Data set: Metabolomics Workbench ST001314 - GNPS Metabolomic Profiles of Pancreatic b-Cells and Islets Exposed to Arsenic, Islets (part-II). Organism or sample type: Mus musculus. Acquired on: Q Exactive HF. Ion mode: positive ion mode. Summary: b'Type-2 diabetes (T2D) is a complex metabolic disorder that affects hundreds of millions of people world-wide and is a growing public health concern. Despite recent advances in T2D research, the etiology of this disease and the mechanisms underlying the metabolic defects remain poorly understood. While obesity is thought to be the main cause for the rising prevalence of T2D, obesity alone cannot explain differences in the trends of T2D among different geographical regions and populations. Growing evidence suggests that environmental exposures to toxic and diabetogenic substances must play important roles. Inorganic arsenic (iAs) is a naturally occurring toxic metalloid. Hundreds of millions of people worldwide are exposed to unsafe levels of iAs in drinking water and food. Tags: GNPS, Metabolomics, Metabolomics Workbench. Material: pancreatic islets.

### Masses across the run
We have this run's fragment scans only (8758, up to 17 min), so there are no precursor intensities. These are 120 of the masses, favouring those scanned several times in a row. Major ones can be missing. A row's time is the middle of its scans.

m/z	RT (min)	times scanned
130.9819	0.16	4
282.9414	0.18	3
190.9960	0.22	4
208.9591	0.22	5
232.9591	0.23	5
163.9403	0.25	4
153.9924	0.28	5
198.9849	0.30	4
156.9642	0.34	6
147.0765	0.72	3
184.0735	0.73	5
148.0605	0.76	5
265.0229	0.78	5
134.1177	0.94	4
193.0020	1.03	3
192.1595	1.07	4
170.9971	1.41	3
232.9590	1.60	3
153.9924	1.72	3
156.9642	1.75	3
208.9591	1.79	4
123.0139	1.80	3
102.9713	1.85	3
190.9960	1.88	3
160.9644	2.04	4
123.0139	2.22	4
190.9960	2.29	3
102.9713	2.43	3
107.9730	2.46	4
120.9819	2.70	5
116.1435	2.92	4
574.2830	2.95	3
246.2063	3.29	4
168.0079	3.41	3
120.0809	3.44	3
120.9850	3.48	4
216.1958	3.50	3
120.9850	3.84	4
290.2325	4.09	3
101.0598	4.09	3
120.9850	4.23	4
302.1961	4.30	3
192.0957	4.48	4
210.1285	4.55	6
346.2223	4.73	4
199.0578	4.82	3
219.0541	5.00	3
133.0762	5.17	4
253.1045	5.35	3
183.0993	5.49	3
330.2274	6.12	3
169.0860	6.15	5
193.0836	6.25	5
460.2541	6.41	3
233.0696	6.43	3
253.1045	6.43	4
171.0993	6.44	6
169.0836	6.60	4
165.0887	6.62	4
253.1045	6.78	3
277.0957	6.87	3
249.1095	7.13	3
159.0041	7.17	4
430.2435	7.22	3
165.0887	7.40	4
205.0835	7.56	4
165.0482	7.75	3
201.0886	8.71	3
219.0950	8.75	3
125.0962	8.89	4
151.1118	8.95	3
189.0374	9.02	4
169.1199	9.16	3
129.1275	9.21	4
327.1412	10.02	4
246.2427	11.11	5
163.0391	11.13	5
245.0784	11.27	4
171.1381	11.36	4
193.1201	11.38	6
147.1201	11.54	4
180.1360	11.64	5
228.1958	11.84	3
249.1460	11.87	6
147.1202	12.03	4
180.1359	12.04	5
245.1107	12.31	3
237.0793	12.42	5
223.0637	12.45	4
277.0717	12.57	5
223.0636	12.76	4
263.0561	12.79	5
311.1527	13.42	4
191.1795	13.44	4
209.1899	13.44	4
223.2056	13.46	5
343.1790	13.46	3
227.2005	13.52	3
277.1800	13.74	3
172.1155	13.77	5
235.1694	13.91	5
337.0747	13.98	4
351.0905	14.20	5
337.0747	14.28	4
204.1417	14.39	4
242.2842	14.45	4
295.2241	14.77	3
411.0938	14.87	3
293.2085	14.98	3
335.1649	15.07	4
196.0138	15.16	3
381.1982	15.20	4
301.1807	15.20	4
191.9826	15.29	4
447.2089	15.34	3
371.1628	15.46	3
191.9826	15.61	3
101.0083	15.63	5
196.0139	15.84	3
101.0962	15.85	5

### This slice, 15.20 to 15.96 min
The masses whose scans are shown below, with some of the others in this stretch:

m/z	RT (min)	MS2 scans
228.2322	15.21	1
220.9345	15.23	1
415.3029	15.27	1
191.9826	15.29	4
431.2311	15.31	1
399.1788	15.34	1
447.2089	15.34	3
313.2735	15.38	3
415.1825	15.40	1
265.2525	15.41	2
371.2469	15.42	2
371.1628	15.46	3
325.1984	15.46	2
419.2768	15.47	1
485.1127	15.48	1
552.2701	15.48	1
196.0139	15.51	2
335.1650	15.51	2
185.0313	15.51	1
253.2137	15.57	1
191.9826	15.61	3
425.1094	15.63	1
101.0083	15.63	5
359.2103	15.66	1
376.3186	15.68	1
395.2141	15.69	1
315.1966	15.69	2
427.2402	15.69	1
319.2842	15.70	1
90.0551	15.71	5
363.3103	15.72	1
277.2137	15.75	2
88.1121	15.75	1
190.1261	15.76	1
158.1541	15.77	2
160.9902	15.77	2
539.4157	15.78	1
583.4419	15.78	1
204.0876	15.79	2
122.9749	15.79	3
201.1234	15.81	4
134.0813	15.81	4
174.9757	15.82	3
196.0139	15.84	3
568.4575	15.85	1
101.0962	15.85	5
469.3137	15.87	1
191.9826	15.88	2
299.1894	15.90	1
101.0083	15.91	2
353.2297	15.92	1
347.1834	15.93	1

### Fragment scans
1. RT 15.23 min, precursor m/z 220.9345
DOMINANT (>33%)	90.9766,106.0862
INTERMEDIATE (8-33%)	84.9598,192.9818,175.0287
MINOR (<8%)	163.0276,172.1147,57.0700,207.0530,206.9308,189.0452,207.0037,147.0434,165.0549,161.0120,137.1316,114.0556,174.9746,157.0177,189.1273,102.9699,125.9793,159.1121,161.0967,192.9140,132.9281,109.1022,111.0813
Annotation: Formula: undetermined. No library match.

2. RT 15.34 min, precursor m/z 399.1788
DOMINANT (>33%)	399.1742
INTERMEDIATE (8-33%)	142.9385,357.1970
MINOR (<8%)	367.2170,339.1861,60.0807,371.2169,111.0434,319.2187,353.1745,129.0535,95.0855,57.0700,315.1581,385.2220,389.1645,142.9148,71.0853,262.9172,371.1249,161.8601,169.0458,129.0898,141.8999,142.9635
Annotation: Formula: undetermined. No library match.

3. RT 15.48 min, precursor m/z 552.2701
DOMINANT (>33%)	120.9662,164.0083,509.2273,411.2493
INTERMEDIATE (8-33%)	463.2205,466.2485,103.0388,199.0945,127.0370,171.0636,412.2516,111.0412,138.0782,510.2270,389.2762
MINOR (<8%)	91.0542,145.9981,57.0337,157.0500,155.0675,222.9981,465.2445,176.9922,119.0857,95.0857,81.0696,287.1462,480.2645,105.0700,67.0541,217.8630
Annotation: C26H44NNaO8P+; most likely C26H44NO8P as [M+Na]+. No structure assigned.
Candidates for C26H44NO8P [M+Na]+, with the chance of each:
CCCCCC=CCC=CCC=CCC=CCCCC(=O)OC(COC=O)COP(=O)(O)OCCN (in silico), p=0.14
CCCCCC=CCC=CCC=CCC=CCCCC(=O)OCC(COP(=O)(O)OCCN)OC=O (in silico), p=0.06
something else, p=0.80
Fragment ions:
57.0337 C3H5O+
67.0541 C5H7+
81.0696 C6H9+
91.0542 C7H7+
95.0857 C7H11+
103.0388 C4H7O3+
105.0700 C8H9+
111.0412 C4H8NaO2+
119.0857 C9H11+
127.0370 C4H8NaO3+
145.9981 C2H6NNaO3P+
155.0675 C6H12NaO3+
157.0500 C7H9O4+
164.0083 C2H8NNaO4P+
171.0636 C6H12NaO4+
176.9922 C3H7NaO5P+
199.0945 C8H16NaO4+
222.9981 C4H9NaO7P+
411.2493 C24H36NaO4+ (loss of C2H8NO4P)
463.2205 C23H37NaO6P+ (loss of C3H7NO2)
509.2273 C24H39NaO8P+ (loss of C2H5N)

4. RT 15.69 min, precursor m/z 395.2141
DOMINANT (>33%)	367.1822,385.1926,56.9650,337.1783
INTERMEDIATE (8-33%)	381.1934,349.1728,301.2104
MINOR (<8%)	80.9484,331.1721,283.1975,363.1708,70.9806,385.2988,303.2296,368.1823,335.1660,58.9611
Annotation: Mass differences fit C2H4 to 367.1822, C2H6O to 349.1728. Formula: undetermined. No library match.

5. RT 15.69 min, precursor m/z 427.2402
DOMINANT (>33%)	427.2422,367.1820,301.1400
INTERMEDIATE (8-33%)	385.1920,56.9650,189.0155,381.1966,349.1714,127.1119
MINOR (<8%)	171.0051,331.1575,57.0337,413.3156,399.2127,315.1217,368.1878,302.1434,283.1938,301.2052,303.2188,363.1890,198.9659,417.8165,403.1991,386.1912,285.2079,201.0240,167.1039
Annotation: Mass differences fit C3H6 to 385.1920. Formula: undetermined. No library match.

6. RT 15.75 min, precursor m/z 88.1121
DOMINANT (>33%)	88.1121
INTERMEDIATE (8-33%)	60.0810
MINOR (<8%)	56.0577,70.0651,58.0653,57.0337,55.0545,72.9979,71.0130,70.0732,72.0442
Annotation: C5H14N+; most likely C5H13N as [M+H]+. No structure assigned.

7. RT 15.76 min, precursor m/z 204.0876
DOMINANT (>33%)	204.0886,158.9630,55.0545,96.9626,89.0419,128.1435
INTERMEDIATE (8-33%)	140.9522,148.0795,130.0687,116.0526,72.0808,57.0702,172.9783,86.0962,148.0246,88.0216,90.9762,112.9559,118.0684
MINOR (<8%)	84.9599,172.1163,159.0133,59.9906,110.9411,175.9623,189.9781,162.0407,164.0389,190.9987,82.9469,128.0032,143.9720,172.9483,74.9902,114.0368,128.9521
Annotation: Composition C9H18NS2+; not identified further. Another ion of the same compound would help confirm this.
Fragment ions:
55.0545 C4H7+ (loss of C5H11NS2)
57.0702 C4H9+ (loss of C5H9NS2)
59.9906 CH2NS+ (loss of C8H16S)
72.0808 C4H10N+ (loss of C5H8S2)
86.0962 C5H12N+ (loss of C4H6S2)
88.0216 C3H6NS+ (loss of C6H12S)
89.0419 C4H9S+ (loss of C5H9NS)
114.0368 C5H8NS+ (loss of C4H10S)
116.0526 C5H10NS+ (loss of C4H8S)
118.0684 C5H12NS+ (loss of C4H6S)
128.1435 C8H18N+ (loss of CS2)
130.0687 C6H12NS+ (loss of C3H6S)
148.0246 C5H10NS2+ (loss of C4H8)
162.0407 C6H12NS2+ (loss of C3H6)
172.1163 C9H18NS+ (loss of S)
204.0886 precursor

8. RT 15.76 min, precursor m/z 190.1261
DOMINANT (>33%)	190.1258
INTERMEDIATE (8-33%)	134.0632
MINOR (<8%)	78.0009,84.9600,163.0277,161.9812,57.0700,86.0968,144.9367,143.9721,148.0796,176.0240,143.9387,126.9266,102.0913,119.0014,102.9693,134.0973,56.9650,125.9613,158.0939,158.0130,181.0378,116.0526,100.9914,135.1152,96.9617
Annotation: Ion formula probably C9H20NOS+.
Fragment ions:
57.0700 C4H9+ (loss of C5H11NOS)
78.0009 CH4NOS+ (loss of C8H16)
86.0968 C5H12N+ (loss of C4H8OS)
102.0913 C5H12NO+ (loss of C4H8S)
134.0632 C5H12NOS+ (loss of C4H8)
148.0796 C6H14NOS+ (loss of C3H6)
190.1258 precursor

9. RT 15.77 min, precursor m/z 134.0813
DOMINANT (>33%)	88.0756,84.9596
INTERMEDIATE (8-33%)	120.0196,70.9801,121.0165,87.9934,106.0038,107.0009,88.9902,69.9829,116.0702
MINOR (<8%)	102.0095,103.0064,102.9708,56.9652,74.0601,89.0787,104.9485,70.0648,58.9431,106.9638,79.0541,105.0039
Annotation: C5H12NO3+; most likely C5H11NO3 as [M+H]+. No structure assigned. Much of the strong signal is not assigned to this ion.

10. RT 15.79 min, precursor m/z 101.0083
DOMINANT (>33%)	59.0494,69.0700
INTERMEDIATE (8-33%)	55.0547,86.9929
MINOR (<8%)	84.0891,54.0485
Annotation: Formula: undetermined. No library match.

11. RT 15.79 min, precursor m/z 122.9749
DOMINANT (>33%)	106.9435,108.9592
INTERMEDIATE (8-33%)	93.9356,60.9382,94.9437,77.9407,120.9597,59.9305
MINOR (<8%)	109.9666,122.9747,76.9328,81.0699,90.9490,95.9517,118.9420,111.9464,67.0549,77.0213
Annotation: Likely inorganic or metal-containing ion.

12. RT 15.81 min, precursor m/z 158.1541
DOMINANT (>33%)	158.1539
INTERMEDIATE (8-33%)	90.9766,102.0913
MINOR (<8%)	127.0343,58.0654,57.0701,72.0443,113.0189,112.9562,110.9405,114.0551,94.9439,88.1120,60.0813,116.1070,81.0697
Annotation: Ion formula probably C9H20NO+.

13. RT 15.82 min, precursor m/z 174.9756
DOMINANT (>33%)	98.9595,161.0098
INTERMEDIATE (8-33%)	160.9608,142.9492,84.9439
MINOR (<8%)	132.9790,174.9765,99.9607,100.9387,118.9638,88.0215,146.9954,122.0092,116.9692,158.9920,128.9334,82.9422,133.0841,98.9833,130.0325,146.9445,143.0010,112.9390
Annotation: Likely inorganic or metal-containing ion.

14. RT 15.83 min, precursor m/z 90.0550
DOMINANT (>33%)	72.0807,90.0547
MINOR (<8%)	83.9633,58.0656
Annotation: Ion formula probably C3H8NO2+.

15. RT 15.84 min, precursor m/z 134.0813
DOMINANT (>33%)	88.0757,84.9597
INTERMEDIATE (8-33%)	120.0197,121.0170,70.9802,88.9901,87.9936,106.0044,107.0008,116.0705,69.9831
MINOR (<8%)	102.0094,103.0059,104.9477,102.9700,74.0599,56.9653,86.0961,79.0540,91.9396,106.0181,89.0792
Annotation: C5H12NO3+; most likely C5H11NO3 as [M+H]+. No structure assigned. Much of the strong signal is not assigned to this ion.

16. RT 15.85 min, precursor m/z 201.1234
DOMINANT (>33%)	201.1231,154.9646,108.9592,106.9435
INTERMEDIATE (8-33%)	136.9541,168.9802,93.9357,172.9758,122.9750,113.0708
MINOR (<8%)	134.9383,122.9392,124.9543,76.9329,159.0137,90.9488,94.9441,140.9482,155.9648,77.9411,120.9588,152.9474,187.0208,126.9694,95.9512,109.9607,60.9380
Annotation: Likely inorganic or metal-containing ion.

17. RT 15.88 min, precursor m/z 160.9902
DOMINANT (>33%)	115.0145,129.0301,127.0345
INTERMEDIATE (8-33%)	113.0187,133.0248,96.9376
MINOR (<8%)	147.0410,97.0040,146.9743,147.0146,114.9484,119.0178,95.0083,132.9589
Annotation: Reads as magnesium adduct ion (MgC7H5OS+).

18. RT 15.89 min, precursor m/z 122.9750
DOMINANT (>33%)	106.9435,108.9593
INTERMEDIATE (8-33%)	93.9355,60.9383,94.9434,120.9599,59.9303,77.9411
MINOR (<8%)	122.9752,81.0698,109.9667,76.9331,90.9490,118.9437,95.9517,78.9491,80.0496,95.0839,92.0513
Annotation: Likely inorganic or metal-containing ion.

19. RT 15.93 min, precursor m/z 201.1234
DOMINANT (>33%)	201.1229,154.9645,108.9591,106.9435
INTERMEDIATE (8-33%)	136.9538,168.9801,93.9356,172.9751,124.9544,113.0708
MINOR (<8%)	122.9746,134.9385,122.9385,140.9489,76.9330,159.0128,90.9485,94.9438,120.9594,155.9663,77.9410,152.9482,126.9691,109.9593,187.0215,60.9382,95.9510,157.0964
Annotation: Likely inorganic or metal-containing ion.

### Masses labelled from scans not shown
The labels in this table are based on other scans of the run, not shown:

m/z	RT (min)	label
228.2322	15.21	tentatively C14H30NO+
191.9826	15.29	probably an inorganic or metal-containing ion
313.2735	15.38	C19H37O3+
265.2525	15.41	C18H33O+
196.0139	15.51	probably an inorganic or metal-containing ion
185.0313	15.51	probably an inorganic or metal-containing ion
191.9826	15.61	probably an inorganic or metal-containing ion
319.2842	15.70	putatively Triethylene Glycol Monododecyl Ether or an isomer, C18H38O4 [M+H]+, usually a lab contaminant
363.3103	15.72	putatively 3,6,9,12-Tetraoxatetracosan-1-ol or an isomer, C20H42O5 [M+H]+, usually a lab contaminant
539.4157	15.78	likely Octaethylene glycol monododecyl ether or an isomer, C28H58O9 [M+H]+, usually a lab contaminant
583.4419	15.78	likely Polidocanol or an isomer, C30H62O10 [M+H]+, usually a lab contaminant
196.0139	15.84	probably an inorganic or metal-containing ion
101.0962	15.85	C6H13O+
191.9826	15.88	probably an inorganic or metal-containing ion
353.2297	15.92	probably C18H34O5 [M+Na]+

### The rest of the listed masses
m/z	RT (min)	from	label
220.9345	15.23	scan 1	unlabelled
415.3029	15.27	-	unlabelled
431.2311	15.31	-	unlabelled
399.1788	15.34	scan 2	unlabelled
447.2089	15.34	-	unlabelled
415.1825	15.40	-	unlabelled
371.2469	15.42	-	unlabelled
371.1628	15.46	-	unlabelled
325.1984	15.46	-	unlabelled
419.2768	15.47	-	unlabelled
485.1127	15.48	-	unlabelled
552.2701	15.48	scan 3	probably C26H44NO8P [M+Na]+
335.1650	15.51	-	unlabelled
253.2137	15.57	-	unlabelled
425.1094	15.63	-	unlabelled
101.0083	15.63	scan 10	unlabelled
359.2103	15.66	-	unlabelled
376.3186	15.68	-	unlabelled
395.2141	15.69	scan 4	unlabelled
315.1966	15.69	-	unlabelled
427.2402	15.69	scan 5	unlabelled
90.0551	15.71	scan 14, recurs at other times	tentatively C3H8NO2+ (perhaps background, or a peak's tail)
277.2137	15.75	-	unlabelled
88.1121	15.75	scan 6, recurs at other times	probably C5H13N [M+H]+ (perhaps background, or a peak's tail)
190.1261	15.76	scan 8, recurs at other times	tentatively C9H20NOS+ (perhaps background, or a peak's tail)
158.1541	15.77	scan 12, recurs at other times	tentatively C9H20NO+ (perhaps background, or a peak's tail)
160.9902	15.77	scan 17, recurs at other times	probably a magnesium adduct ion (perhaps background, or a peak's tail)
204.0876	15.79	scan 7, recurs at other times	probably C9H18NS2+ (perhaps background, or a peak's tail)
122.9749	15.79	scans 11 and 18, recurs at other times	probably an inorganic or metal-containing ion (perhaps background, or a peak's tail)
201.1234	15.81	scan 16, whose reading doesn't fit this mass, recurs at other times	unlabelled (perhaps background, or a peak's tail)
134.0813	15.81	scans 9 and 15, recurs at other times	probably C5H11NO3 [M+H]+ (the spectrum may be mixed) (perhaps background, or a peak's tail)
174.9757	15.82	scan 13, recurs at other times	probably an inorganic or metal-containing ion (perhaps background, or a peak's tail)
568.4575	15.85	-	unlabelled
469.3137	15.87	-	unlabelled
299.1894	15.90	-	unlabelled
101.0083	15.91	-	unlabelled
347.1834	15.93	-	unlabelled